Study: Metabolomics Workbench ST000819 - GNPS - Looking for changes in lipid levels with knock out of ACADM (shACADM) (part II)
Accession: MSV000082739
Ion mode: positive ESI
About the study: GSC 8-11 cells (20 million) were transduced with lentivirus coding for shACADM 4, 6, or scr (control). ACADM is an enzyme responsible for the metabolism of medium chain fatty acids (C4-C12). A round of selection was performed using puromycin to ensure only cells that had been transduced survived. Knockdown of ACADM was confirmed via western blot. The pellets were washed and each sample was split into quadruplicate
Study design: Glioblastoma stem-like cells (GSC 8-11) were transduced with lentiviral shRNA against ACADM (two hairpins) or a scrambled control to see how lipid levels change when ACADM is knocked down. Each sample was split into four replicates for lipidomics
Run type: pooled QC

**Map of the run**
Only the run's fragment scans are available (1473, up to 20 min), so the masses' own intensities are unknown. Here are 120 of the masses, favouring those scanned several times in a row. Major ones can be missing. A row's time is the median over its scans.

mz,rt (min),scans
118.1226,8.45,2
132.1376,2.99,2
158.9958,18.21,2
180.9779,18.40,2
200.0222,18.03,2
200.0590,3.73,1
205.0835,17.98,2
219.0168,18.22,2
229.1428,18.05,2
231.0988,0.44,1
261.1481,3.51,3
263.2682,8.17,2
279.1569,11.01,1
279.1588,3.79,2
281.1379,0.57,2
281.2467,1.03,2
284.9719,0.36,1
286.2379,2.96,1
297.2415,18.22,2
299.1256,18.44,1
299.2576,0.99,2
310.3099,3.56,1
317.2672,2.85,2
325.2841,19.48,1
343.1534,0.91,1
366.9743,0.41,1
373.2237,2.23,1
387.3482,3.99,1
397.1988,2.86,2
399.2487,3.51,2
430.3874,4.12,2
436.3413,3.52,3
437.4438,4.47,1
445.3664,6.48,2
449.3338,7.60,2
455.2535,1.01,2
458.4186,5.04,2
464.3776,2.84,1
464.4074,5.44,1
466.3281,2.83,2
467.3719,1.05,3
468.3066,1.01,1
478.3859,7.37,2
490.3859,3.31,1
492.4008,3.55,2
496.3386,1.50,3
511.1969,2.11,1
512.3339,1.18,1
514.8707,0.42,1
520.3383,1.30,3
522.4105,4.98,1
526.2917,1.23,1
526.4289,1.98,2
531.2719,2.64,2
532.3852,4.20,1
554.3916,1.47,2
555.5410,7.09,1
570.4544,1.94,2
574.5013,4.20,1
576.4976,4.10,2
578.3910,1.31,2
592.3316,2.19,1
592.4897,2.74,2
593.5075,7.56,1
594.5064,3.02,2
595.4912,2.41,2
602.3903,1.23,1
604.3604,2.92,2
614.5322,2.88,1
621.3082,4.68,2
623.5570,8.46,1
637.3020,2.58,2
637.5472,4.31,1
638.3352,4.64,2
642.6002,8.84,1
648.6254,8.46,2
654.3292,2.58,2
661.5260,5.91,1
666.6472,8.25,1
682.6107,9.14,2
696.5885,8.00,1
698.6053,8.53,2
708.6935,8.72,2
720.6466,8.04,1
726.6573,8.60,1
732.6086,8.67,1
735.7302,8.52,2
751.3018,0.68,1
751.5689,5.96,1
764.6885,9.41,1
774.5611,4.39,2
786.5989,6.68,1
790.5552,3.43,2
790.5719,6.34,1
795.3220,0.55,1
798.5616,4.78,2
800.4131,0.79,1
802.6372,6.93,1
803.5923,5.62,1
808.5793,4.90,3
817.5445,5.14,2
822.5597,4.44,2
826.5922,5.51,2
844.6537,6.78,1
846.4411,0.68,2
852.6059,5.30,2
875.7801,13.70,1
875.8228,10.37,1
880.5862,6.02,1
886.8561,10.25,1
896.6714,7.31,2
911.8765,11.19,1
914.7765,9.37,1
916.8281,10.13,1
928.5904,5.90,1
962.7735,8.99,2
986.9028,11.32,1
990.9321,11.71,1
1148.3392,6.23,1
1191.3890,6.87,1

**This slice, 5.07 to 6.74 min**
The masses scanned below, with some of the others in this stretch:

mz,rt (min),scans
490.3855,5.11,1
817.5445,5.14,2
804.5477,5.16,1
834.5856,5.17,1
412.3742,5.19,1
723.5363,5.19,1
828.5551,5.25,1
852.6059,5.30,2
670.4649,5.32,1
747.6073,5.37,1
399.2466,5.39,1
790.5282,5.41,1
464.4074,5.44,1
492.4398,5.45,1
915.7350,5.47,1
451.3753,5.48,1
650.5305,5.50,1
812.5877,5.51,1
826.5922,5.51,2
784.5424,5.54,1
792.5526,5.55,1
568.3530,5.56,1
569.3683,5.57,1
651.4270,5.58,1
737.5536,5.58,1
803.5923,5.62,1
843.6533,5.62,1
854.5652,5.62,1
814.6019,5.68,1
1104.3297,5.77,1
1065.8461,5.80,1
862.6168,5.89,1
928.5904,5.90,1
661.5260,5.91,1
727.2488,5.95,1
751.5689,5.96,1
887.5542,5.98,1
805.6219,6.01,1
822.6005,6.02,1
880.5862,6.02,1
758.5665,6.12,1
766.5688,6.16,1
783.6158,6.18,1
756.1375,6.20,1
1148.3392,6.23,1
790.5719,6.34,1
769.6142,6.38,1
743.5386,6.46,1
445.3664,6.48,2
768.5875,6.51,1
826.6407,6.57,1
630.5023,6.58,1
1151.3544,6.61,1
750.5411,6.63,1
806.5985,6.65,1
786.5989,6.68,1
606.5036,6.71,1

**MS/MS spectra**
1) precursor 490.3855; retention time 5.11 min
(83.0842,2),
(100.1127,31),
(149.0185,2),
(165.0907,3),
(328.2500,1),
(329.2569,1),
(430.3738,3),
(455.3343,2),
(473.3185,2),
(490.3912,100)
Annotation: Likely formula C30H51NO4 ([M+H]+, ion C30H52NO4+). This scan alone may not settle the call.
Peak assignments:
  490.3912 precursor
  328.2500 C18H34NO4+
  165.0907 C10H13O2+
  100.1127 C6H14N+

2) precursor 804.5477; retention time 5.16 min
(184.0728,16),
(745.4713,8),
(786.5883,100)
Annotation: Tentative composition C44H80NNaO8P+.

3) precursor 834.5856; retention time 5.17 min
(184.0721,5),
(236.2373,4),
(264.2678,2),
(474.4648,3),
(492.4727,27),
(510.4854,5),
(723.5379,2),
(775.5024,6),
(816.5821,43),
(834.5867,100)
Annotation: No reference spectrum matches. No confident formula. Mass differences fit H2O to 816.5821, C12H20O10 to 510.4854.

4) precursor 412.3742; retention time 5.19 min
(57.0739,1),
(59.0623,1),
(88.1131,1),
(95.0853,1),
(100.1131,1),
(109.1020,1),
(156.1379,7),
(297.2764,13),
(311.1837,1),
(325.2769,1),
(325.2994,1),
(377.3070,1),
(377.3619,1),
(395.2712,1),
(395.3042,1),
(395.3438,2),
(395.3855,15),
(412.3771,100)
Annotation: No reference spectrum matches. No confident formula. Small ions: 109.1020 C8H13+, 100.1131 C6H14N+, 88.1131 C5H14N+.

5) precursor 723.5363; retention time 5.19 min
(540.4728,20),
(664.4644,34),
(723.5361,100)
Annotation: Tentatively the lipid SM 34:2;O2 (C39H77N2O6P, [M+Na]+).
Peak assignments:
  723.5361 precursor
  664.4644 C36H68NNaO6P+

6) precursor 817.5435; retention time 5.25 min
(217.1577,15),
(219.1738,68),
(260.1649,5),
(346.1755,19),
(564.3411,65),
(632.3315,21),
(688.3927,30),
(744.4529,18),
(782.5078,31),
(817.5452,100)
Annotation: Likely formula C48H69N3O7 ([M+NH4]+, ion C48H73N4O7+). Likely class: Benzene and substituted derivatives.
Peak assignments:
  817.5452 precursor
  782.5078 C48H68N3O6+
  688.3927 C40H54N3O7+
  632.3315 C36H46N3O7+
  564.3411 C33H46N3O5+
  346.1755 C18H24N3O4+
  260.1649 C16H22NO2+
  219.1738 C15H23O+
Chance of each structure for C48H69N3O7 [M+NH4]+:
  CC(C)(C)c1cc(Cn2c(=O)n(Cc3cc(C(C)(C)C)c(O)c(C(C)(C)C)c3)c(=O)n(C(O)c3cc(C(C)(C)C)c(O)c(C(C)(C)C)c3)c2=O)cc(C(C)(C)C)c1O (in silico) (0.12)
  CC(C)(C)c1cc(Cn2c(=O)n(Cc3cc(C(C)(C)C)c(O)c(C(C)(C)C)c3)c(=O)n(Cc3cc(C(C)(C)C)c(O)c(C(C)(C)CO)c3)c2=O)cc(C(C)(C)C)c1O (in silico) (0.04)
  not listed (0.84)

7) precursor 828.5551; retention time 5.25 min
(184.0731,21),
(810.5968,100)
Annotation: Tentative composition C48H79NO8P+.

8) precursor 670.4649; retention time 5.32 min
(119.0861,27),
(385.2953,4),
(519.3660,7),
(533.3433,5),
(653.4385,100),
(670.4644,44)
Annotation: Likely formula C40H60O7 ([M+NH4]+, ion C40H64NO7+).
Peak assignments:
  670.4644 precursor
  653.4385 C40H61O7+
  519.3660 C31H51O6+
  385.2953 C22H41O5+
  119.0861 C9H11+

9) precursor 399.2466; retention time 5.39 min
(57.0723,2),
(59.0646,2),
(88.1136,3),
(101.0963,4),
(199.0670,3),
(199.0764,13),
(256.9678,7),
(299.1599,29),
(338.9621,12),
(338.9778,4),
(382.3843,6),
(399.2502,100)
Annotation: Tri(butoxyethyl)phosphate, CCCCOCCOP(=O)(OCCOCCCC)OCCOCCCC or a close isomer (C18H39O7P, [M+H]+).

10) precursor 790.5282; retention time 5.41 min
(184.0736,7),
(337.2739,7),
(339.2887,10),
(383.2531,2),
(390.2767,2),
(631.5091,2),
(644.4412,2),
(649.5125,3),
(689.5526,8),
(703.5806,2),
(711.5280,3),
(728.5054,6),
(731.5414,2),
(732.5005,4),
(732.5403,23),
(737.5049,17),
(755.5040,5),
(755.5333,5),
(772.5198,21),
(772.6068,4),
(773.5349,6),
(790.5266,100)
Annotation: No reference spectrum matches. No confident formula. Mass differences fit H2O to 772.5198, C2H8NO4P to 649.5125.

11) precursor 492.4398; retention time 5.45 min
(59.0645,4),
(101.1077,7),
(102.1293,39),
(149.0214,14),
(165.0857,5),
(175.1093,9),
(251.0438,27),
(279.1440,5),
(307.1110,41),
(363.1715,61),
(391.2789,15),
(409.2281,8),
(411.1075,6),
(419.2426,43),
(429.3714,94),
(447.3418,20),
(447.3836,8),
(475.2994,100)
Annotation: Tentative composition C31H58NO3+. This scan alone may not settle the call. Some main peaks are unassigned, so the spectrum may be mixed.

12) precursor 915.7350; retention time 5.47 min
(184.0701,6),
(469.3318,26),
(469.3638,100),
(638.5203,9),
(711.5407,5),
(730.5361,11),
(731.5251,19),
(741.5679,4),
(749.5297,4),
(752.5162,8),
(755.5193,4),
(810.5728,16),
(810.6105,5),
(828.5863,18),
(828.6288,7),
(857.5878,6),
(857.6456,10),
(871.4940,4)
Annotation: Tentative composition C58H100NaO6+.
Peak assignments:
  731.5251 C45H72NaO6+
  469.3638 C29H50NaO3+

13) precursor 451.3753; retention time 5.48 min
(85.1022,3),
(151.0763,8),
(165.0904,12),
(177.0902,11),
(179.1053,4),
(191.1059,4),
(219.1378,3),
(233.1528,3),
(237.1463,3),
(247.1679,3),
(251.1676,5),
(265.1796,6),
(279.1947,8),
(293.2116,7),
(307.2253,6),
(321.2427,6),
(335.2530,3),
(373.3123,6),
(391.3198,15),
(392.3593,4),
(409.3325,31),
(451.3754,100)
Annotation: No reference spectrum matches. Formula candidates: C28H51O4+, score 0.83. The first would be C28H50O4 as [M+H]+. Under C28H51O4+: assigned product ions: 409.3325 C25H45O4+, 391.3198 C25H43O3+, 373.3123 C25H41O2+, 321.2427 C20H33O3+, 307.2253 C19H31O3+, 293.2116 C18H29O3+, 279.1947 C17H27O3+, 265.1796 C16H25O3+, 247.1679 C16H23O2+, 233.1528 C15H21O2+, 219.1378 C14H19O2+, 191.1059 C12H15O2+, 177.0902 C11H13O2+, 165.0904 C10H13O2+, 151.0763 C9H11O2+, 85.1022 C6H13+. Mass differences fit C3H6 to 409.3325.

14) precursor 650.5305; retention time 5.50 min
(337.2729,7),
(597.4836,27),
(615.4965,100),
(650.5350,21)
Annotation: Likely formula C39H68O6 ([M+NH4]+, ion C39H72NO6+). Likely class: Glycerolipids.
Peak assignments:
  650.5350 precursor
  615.4965 C39H67O5+
  597.4836 C39H65O4+
  337.2729 C21H37O3+

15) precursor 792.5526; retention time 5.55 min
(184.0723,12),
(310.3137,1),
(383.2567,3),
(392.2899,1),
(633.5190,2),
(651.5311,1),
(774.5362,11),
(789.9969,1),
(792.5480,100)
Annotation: Tentative composition C45H79NO8P+. Likely class: Glycerophospholipids.
Peak assignments:
  792.5480 precursor
  392.2899 C20H43NO4P+
  184.0723 C5H15NO4P+

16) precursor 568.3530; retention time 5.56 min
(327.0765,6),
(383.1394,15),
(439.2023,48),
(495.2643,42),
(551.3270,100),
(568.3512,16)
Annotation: Likely formula C34H47O4P ([M+NH4]+, ion C34H51NO4P+).
Peak assignments:
  568.3512 precursor
  551.3270 C34H48O4P+
  495.2643 C30H40O4P+
  439.2023 C26H32O4P+
  383.1394 C22H24O4P+
  327.0765 C18H16O4P+
Chance of each structure for C34H47O4P [M+NH4]+:
  bis(2,4-ditert-butylphenyl) phenyl phosphate, CC(C)(C)c1ccc(OP(=O)(Oc2ccccc2)Oc2ccc(C(C)(C)C)cc2C(C)(C)C)c(C(C)(C)C)c1 (0.22)
  CC(C)(C)c1ccc(OP(=O)(Oc2ccc(C(C)(C)C)cc2)Oc2ccc(C(C)(C)C)cc2C(C)(C)C)cc1 (in silico) (0.12)
  not listed (0.66)

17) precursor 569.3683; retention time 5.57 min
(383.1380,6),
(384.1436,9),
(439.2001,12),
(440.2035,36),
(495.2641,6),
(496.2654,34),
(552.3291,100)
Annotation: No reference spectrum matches. Formula candidates: C31H53O9+, score 0.10.

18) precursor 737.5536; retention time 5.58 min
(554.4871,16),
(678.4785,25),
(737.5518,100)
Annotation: Ion formula C40H79N2NaO6P+; adduct and structure open. This scan alone may not settle the call.

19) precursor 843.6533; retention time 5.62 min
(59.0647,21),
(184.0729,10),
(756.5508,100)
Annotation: Tentative composition C47H92N2O8P+. Likely class: Glycerophospholipids.
Peak assignments:
  756.5508 C42H79NO8P+
  184.0729 C5H15NO4P+

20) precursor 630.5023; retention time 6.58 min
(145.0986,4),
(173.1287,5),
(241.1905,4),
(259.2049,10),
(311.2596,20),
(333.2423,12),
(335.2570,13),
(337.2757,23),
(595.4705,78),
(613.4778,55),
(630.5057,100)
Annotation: Likely formula C39H64O5 ([M+NH4]+, ion C39H68NO5+). Likely class: Glycerolipids.
Peak assignments:
  630.5057 precursor
  595.4705 C39H63O4+
  337.2757 C21H37O3+
  335.2570 C21H35O3+
  333.2423 C21H33O3+
  311.2596 C19H35O3+
  259.2049 C18H27O+

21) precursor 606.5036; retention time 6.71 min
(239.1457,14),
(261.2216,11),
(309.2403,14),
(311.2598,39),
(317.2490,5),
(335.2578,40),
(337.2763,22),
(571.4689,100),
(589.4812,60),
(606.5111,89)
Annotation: Level 3: DG 34:4 | C37H64O5 | [M+NH4]+. Only the total of carbons and double bonds is known.
Peak assignments:
  606.5111 precursor
  589.4812 C37H65O5+
  571.4689 C37H63O4+
  337.2763 C21H37O3+
  335.2578 C21H35O3+
  317.2490 C21H33O2+
  311.2598 C19H35O3+
  309.2403 C19H33O3+
  261.2216 C18H29O+

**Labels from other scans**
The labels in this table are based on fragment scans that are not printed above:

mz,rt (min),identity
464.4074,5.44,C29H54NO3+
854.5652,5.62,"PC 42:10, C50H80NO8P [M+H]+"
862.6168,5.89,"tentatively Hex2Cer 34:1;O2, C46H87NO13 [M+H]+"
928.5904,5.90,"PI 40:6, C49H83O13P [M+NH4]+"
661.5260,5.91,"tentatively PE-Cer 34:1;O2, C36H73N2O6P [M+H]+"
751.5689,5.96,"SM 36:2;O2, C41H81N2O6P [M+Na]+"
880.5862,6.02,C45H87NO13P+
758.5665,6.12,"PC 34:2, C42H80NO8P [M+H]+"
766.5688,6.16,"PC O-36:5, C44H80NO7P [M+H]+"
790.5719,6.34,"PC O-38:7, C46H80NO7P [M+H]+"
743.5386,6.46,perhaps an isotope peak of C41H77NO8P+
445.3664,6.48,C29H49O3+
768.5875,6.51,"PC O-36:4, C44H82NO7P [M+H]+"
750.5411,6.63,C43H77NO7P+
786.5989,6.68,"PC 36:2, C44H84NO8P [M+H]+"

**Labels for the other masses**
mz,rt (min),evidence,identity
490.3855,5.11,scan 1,probably C30H51NO4 [M+H]+
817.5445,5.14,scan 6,probably C48H69N3O7 [M+NH4]+
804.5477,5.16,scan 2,tentatively C44H80NNaO8P+
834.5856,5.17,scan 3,not assigned
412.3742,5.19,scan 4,not assigned
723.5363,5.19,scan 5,"tentatively SM 34:2;O2, C39H77N2O6P [M+Na]+"
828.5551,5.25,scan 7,tentatively C48H79NO8P+
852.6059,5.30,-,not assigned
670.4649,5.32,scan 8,probably C40H60O7 [M+NH4]+
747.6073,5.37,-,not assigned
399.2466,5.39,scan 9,"likely Tri(butoxyethyl)phosphate or an isomer, C18H39O7P [M+H]+, usually a lab contaminant"
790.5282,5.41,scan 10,not assigned
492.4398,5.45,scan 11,tentatively C31H58NO3+ (the spectrum may be mixed)
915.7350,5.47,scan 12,tentatively C58H100NaO6+
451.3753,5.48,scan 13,not assigned
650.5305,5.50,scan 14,probably C39H68O6 [M+NH4]+
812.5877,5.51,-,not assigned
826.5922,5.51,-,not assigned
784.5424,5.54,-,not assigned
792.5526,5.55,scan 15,tentatively C45H79NO8P+
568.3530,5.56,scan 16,probably C34H47O4P [M+NH4]+
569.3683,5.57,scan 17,not assigned
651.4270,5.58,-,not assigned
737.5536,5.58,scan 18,probably C40H79N2NaO6P+
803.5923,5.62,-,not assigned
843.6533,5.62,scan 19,tentatively C47H92N2O8P+
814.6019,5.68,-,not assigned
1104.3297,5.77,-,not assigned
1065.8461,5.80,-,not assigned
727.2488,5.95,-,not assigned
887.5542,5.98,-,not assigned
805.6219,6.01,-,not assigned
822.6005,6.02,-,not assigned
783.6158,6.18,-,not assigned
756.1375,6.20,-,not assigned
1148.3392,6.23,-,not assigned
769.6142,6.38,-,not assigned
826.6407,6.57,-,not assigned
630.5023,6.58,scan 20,probably C39H64O5 [M+NH4]+
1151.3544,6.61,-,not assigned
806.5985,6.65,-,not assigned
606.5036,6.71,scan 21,"DG 34:4, C37H64O5 [M+NH4]+"